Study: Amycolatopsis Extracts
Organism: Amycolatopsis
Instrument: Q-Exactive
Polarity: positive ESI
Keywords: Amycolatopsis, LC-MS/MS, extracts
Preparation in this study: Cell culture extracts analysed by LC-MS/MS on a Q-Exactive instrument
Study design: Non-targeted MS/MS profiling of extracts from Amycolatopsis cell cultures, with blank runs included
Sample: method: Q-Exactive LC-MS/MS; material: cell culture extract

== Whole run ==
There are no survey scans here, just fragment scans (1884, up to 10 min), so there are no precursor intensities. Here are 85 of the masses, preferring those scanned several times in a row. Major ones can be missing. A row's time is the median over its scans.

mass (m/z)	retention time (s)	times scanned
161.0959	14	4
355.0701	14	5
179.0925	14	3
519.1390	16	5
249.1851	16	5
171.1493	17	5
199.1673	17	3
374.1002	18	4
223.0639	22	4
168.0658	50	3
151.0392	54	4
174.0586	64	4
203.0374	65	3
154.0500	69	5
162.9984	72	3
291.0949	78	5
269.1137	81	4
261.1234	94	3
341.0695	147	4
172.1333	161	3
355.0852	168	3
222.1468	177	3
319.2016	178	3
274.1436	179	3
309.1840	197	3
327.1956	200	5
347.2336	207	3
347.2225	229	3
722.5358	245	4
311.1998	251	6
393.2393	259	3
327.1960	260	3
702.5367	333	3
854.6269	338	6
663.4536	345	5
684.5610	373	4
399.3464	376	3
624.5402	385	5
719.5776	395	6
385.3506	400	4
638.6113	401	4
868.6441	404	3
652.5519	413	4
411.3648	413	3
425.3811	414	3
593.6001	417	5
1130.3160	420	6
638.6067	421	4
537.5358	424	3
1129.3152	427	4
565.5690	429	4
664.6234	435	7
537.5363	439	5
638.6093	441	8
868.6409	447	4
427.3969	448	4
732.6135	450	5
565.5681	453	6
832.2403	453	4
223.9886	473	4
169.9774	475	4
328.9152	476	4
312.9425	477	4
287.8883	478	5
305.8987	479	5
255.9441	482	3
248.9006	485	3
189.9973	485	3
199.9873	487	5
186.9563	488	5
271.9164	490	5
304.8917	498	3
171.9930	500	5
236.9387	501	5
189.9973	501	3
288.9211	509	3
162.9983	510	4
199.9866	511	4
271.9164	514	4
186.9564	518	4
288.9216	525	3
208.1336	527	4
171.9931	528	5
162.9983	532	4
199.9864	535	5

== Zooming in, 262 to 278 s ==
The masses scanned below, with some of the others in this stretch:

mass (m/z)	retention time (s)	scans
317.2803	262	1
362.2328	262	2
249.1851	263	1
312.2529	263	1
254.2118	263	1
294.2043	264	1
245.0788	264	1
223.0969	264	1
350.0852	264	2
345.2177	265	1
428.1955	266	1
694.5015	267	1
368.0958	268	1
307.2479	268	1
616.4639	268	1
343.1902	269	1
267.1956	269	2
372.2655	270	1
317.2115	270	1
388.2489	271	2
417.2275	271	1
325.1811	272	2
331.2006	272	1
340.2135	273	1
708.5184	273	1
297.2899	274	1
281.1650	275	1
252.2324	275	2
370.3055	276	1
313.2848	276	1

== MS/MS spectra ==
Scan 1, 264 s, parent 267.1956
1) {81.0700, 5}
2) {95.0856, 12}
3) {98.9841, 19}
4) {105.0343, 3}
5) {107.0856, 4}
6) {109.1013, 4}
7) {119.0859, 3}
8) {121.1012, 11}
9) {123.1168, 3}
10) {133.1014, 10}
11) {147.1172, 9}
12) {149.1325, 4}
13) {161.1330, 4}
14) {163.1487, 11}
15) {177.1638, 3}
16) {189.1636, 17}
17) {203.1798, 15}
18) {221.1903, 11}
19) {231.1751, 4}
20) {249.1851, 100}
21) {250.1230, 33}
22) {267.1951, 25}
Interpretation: C16H27O3+; most likely C16H26O3 as [M+H]+. No structure assigned.
Peak assignments:
- 267.1951 = C16H27O3+ (precursor)
- 249.1851 = C16H25O2+ (H2O lost)
- 231.1751 = C16H23O+ (2 H2O lost)
- 221.1903 = C15H25O+ (CH2O2 lost)
- 203.1798 = C15H23+ (CH2O2 + H2O lost)
- 189.1636 = C14H21+ (C2H6O3 lost)
- 163.1487 = C12H19+
- 147.1172 = C11H15+
- 133.1014 = C10H13+
- 121.1012 = C9H13+
- 109.1013 = C8H13+
- 95.0856 = C7H11+
- 81.0700 = C6H9+

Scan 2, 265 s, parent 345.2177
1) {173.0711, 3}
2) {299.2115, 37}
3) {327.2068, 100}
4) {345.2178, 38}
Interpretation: C20H29N2O3+; most likely C20H28N2O3 as [M+H]+. No structure assigned.
Peak assignments:
- 345.2178 = C20H29N2O3+ (precursor)
- 327.2068 = C20H27N2O2+ (H2O lost)
- 299.2115 = C19H27N2O+ (CH2O2 lost)

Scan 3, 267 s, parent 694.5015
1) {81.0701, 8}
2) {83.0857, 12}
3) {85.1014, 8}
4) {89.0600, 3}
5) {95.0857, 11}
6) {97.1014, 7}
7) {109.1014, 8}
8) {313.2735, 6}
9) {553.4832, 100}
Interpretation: The ion is C36H73NO9P+.
Peak assignments:
- 553.4832 = C34H65O5+
- 313.2735 = C19H37O3+
- 109.1014 = C8H13+
- 97.1014 = C7H13+
- 95.0857 = C7H11+
- 85.1014 = C6H13+
- 83.0857 = C6H11+
- 81.0701 = C6H9+

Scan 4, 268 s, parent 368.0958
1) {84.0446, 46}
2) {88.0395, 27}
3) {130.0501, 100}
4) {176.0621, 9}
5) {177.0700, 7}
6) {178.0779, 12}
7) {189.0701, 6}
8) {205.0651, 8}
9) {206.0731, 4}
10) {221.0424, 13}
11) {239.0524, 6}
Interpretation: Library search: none. Candidate ion formulas, none certain: C20H18NO4S+, score 0.60. If right, neutral C20H17NO4S, [M+H]+. Under C20H18NO4S+: assigned product ions: 239.0524 C15H11OS+, 221.0424 C15H9S+, 205.0651 C15H9O+, 189.0701 C15H9+, 177.0700 C14H9+, 130.0501 C5H8NO3+, 88.0395 C3H6NO2+, 84.0446 C4H6NO+.

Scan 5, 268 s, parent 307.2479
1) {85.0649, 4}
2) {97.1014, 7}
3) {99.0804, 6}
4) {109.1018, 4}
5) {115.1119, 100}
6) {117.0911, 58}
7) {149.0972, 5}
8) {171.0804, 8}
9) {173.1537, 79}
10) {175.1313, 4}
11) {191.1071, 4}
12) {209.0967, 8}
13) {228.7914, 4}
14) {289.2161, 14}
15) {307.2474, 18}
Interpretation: C16H35O5+; most likely C16H34O5 as [M+H]+. No structure assigned.
Peak assignments:
- 307.2474 = C16H35O5+ (precursor)
- 173.1537 = C10H21O2+
- 149.0972 = C10H13O+
- 117.0911 = C6H13O2+
- 115.1119 = C7H15O+
- 109.1018 = C8H13+
- 99.0804 = C6H11O+
- 97.1014 = C7H13+

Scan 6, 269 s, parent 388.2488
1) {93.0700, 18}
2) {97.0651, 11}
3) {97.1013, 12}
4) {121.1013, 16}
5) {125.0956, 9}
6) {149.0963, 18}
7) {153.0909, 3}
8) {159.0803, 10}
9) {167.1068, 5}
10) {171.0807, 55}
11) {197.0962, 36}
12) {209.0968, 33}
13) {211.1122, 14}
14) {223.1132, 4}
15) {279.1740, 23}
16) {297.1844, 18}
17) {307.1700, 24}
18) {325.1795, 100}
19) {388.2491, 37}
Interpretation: C23H34NO4+; most likely C23H30O4 as [M+NH4]+. No structure assigned.
Peak assignments:
- 388.2491 = C23H34NO4+ (precursor)
- 325.1795 = C21H25O3+
- 307.1700 = C21H23O2+
- 297.1844 = C20H25O2+ (C3H9NO2 lost)
- 279.1740 = C20H23O+
- 211.1122 = C15H15O+
- 209.0968 = C15H13O+
- 197.0962 = C14H13O+
- 171.0807 = C12H11O+
- 167.1068 = C10H15O2+
- 159.0803 = C11H11O+
- 149.0963 = C10H13O+
- 125.0956 = C8H13O+
- 121.1013 = C9H13+
- 97.1013 = C7H13+
- 97.0651 = C6H9O+
- 93.0700 = C7H9+

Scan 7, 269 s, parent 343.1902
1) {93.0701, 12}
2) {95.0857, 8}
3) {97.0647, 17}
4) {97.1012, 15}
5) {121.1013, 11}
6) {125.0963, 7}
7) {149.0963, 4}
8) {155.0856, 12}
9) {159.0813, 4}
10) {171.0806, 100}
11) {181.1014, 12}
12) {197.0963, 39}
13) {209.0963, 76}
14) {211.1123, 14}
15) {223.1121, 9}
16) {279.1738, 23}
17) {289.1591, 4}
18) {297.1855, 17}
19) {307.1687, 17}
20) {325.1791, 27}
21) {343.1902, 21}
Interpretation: The ion is C21H27O4+.
Peak assignments:
- 343.1902 = C21H27O4+ (precursor)
- 325.1791 = C21H25O3+ (H2O lost)
- 307.1687 = C21H23O2+ (2 H2O lost)
- 297.1855 = C20H25O2+ (CH2O2 lost)
- 279.1738 = C20H23O+ (CH2O2 + H2O lost)
- 223.1121 = C16H15O+
- 211.1123 = C15H15O+
- 209.0963 = C15H13O+
- 197.0963 = C14H13O+
- 181.1014 = C14H13+
- 171.0806 = C12H11O+
- 159.0813 = C11H11O+
- 155.0856 = C12H11+
- 125.0963 = C8H13O+
- 121.1013 = C9H13+
- 97.1012 = C7H13+
- 97.0647 = C6H9O+
- 95.0857 = C7H11+
- 93.0701 = C7H9+

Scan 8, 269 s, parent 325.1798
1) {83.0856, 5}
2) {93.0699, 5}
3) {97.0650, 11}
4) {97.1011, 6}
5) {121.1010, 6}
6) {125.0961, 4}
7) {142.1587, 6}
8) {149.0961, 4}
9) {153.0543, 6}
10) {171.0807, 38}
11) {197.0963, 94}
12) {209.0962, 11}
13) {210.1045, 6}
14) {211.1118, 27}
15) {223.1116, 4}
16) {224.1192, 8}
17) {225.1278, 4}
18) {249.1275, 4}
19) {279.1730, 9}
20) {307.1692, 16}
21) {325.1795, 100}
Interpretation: The ion is C21H25O3+.
Peak assignments:
- 325.1795 = C21H25O3+ (precursor)
- 307.1692 = C21H23O2+ (H2O lost)
- 279.1730 = C20H23O+ (CH2O2 lost)
- 249.1275 = C18H17O+ (C3H8O2 lost)
- 225.1278 = C16H17O+
- 223.1116 = C16H15O+
- 211.1118 = C15H15O+
- 209.0962 = C15H13O+
- 197.0963 = C14H13O+
- 171.0807 = C12H11O+
- 153.0543 = C8H9O3+
- 149.0961 = C10H13O+
- 125.0961 = C8H13O+
- 121.1010 = C9H13+
- 97.1011 = C7H13+
- 97.0650 = C6H9O+
- 93.0699 = C7H9+
- 83.0856 = C6H11+

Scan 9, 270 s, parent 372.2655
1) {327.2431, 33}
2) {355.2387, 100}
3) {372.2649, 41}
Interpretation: C22H34N3O2+; most likely C22H33N3O2 as [M+H]+. No structure assigned.
Candidates for C22H30N2O2 [M+NH4]+, with the chance of each:
- Aspidospermine, CCC12CCCN3CCC4(c5cccc(OC)c5N(C(C)=O)C4CC1)C32 0.13
- something else 0.87
Peak assignments:
- 372.2649 = C22H34N3O2+ (precursor)
- 355.2387 = C22H31N2O2+ (NH3 lost)
- 327.2431 = C21H31N2O+ (CH3NO lost)

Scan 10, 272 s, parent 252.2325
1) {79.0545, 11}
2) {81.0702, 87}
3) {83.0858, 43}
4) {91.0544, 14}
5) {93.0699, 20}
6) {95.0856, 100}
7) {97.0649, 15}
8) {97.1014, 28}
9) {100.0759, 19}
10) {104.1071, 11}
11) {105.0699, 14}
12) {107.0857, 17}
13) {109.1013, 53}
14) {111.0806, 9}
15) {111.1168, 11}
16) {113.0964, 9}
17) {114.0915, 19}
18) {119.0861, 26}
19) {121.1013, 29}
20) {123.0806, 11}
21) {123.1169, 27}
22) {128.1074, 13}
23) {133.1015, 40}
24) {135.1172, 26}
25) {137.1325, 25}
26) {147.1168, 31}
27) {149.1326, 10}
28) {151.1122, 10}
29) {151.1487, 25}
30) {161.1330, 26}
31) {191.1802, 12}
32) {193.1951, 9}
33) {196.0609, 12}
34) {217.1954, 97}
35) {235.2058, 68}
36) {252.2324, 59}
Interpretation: C16H30NO+; most likely C16H29NO as [M+H]+. No structure assigned.
Peak assignments:
- 252.2324 = C16H30NO+ (precursor)
- 235.2058 = C16H27O+ (NH3 lost)
- 217.1954 = C16H25+ (H2O + NH3 lost)
- 193.1951 = C14H25+ (C2H5NO lost)
- 191.1802 = C14H23+ (C2H7NO lost)
- 151.1487 = C11H19+
- 151.1122 = C10H15O+
- 149.1326 = C11H17+
- 137.1325 = C10H17+
- 135.1172 = C10H15+
- 133.1015 = C10H13+
- 128.1074 = C7H14NO+
- 123.1169 = C9H15+
- 123.0806 = C8H11O+
- 121.1013 = C9H13+
- 119.0861 = C9H11+
- 114.0915 = C6H12NO+
- 113.0964 = C7H13O+
- 111.1168 = C8H15+
- 111.0806 = C7H11O+
- 109.1013 = C8H13+
- 107.0857 = C8H11+
- 105.0699 = C8H9+
- 104.1071 = C5H14NO+
- 100.0759 = C5H10NO+
- 97.1014 = C7H13+
- 97.0649 = C6H9O+
- 95.0856 = C7H11+
- 93.0699 = C7H9+
- 91.0544 = C7H7+
- 83.0858 = C6H11+
- 81.0702 = C6H9+
- 79.0545 = C6H7+

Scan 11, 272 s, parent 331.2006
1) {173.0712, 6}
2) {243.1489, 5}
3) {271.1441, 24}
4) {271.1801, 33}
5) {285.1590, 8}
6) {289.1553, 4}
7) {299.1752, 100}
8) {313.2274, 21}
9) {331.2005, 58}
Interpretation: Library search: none. Candidate ion formulas, none certain: C19H27N2O3+, score 0.42. Mass differences fit CH4O to 299.1752, C2H4O2 to 271.1801.

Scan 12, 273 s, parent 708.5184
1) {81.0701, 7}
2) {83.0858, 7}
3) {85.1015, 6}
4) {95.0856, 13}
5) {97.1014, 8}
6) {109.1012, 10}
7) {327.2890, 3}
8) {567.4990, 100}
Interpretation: The ion is C37H75NO9P+.
Peak assignments:
- 567.4990 = C35H67O5+
- 109.1012 = C8H13+
- 97.1014 = C7H13+
- 95.0856 = C7H11+
- 85.1015 = C6H13+
- 83.0858 = C6H11+
- 81.0701 = C6H9+

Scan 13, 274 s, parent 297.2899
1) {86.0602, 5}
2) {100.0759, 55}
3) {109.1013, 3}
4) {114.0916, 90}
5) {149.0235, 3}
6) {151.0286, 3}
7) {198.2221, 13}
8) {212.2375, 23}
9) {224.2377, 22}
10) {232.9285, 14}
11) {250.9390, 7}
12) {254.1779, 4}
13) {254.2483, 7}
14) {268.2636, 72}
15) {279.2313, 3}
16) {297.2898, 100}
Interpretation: Tentative composition C18H37N2O+. This spectrum alone may not be enough to confirm it.
Peak assignments:
- 297.2898 = C18H37N2O+ (precursor)
- 268.2636 = C17H34NO+ (CH3N lost)
- 254.2483 = C16H32NO+ (C2H5N lost)
- 224.2377 = C15H30N+ (C3H7NO lost)
- 212.2375 = C14H30N+ (C4H7NO lost)
- 198.2221 = C13H28N+ (C5H9NO lost)
- 114.0916 = C6H12NO+
- 100.0759 = C5H10NO+
- 86.0602 = C4H8NO+

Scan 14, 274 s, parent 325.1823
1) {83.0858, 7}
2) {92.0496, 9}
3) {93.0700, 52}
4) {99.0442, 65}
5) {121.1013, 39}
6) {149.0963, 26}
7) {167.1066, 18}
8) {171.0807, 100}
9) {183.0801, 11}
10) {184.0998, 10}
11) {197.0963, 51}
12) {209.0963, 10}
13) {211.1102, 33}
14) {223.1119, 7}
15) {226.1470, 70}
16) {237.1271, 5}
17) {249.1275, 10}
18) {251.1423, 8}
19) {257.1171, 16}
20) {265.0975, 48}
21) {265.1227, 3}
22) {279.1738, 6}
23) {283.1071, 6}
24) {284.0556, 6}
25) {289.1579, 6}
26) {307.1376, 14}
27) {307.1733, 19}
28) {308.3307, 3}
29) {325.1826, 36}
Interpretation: The ion is C21H25O3+. A better scan would help confirm this.
Peak assignments:
- 325.1826 = C21H25O3+ (precursor)
- 289.1579 = C21H21O+ (2 H2O lost)
- 279.1738 = C20H23O+ (CH2O2 lost)
- 257.1171 = C16H17O3+ (C5H8 lost)
- 251.1423 = C18H19O+ (C3H6O2 lost)
- 249.1275 = C18H17O+ (C3H8O2 lost)
- 237.1271 = C17H17O+ (C4H8O2 lost)
- 223.1119 = C16H15O+
- 209.0963 = C15H13O+
- 197.0963 = C14H13O+
- 183.0801 = C13H11O+
- 171.0807 = C12H11O+
- 167.1066 = C10H15O2+
- 149.0963 = C10H13O+
- 121.1013 = C9H13+
- 99.0442 = C5H7O2+
- 93.0700 = C7H9+
- 83.0858 = C6H11+

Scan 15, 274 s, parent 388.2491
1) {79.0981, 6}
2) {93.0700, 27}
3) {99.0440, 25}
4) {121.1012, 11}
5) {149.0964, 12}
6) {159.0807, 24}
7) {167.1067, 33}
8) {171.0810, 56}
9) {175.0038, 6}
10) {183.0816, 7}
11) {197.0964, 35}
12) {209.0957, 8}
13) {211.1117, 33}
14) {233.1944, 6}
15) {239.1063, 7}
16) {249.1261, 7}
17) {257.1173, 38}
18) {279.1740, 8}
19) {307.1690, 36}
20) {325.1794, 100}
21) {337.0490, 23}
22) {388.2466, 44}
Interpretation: C23H34NO4+; most likely C23H30O4 as [M+NH4]+. No structure assigned.
Peak assignments:
- 388.2466 = C23H34NO4+ (precursor)
- 325.1794 = C21H25O3+
- 307.1690 = C21H23O2+
- 279.1740 = C20H23O+
- 257.1173 = C16H17O3+
- 211.1117 = C15H15O+
- 209.0957 = C15H13O+
- 197.0964 = C14H13O+
- 183.0816 = C13H11O+
- 171.0810 = C12H11O+
- 167.1067 = C10H15O2+
- 159.0807 = C11H11O+
- 149.0964 = C10H13O+
- 121.1012 = C9H13+
- 99.0440 = C5H7O2+
- 93.0700 = C7H9+

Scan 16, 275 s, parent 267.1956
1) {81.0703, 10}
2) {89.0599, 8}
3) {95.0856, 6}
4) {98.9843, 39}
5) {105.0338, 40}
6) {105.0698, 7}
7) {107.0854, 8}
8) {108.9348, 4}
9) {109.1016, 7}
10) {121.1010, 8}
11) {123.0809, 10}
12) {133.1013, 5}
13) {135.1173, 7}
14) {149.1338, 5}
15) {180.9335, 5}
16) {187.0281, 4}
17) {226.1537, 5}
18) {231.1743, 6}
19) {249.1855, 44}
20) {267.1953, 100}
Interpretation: C16H27O3+; most likely C16H26O3 as [M+H]+. No structure assigned.
Candidates for C16H26O3 [M+H]+, with the chance of each:
- 3,4-Dimethyl-5-propyl-2-furanheptanoic acid, CCCc1oc(CCCCCCC(=O)O)c(C)c1C 0.10
- 5-Hexyl-2-furanhexanoic acid, CCCCCCc1ccc(CCCCCC(=O)O)o1 0.04
- CC1CCC2C(C)C(C)OC3OC4(C)CCC1C32O4 0.04
- 5-Butyl-2-furanoctanoic acid, CCCCc1ccc(CCCCCCCC(=O)O)o1 0.04
- 9-(5-propylfuran-2-yl)nonanoic acid, CCCc1ccc(CCCCCCCCC(=O)O)o1 0.03
- something else 0.75
Peak assignments:
- 267.1953 = C16H27O3+ (precursor)
- 249.1855 = C16H25O2+ (H2O lost)
- 231.1743 = C16H23O+ (2 H2O lost)
- 149.1338 = C11H17+
- 135.1173 = C10H15+
- 133.1013 = C10H13+
- 123.0809 = C8H11O+
- 121.1010 = C9H13+
- 109.1016 = C8H13+
- 107.0854 = C8H11+
- 105.0698 = C8H9+
- 105.0338 = C7H5O+
- 95.0856 = C7H11+
- 81.0703 = C6H9+

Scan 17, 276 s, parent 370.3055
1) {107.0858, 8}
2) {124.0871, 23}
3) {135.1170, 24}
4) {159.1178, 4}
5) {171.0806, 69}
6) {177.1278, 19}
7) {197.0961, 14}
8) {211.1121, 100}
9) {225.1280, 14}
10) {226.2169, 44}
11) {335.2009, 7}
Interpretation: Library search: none. No confident formula. By mass alone: 135.1170 C10H15+, 107.0858 C8H11+.

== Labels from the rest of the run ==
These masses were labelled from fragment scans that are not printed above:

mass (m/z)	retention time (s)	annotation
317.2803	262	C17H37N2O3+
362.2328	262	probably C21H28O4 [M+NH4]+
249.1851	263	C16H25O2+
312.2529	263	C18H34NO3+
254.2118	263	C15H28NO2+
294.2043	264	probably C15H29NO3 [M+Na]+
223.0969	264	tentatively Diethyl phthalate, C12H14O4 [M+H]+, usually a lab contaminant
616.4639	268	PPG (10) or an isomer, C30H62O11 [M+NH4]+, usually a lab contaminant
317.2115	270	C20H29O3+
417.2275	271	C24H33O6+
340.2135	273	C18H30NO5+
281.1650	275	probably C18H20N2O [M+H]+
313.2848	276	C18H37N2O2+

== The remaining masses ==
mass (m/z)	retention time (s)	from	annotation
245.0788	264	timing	probably [M+Na]+ of the molecule that gives 223.0969 (tentatively Diethyl phthalate), usually a lab contaminant
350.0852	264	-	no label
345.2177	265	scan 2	probably C20H28N2O3 [M+H]+
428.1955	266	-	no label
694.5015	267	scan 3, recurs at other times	C36H73NO9P+ (perhaps background, or a peak's tail)
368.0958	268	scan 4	no label
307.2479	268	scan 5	probably C16H34O5 [M+H]+
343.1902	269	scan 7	C21H27O4+
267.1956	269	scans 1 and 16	probably C16H26O3 [M+H]+
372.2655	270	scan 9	probably C22H33N3O2 [M+H]+
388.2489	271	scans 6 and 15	probably C23H30O4 [M+NH4]+
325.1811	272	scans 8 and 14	C21H25O3+
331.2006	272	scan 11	no label
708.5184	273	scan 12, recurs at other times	C37H75NO9P+ (perhaps background, or a peak's tail)
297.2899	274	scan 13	tentatively C18H37N2O+
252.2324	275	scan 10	probably C16H29NO [M+H]+
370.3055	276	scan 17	no label

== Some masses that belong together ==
- At 264 s, 2 masses probably come from one molecule, tentatively Diethyl phthalate (C12H14O4), usually a lab contaminant: 223.0969 [M+H]+ and 245.0788 [M+Na]+.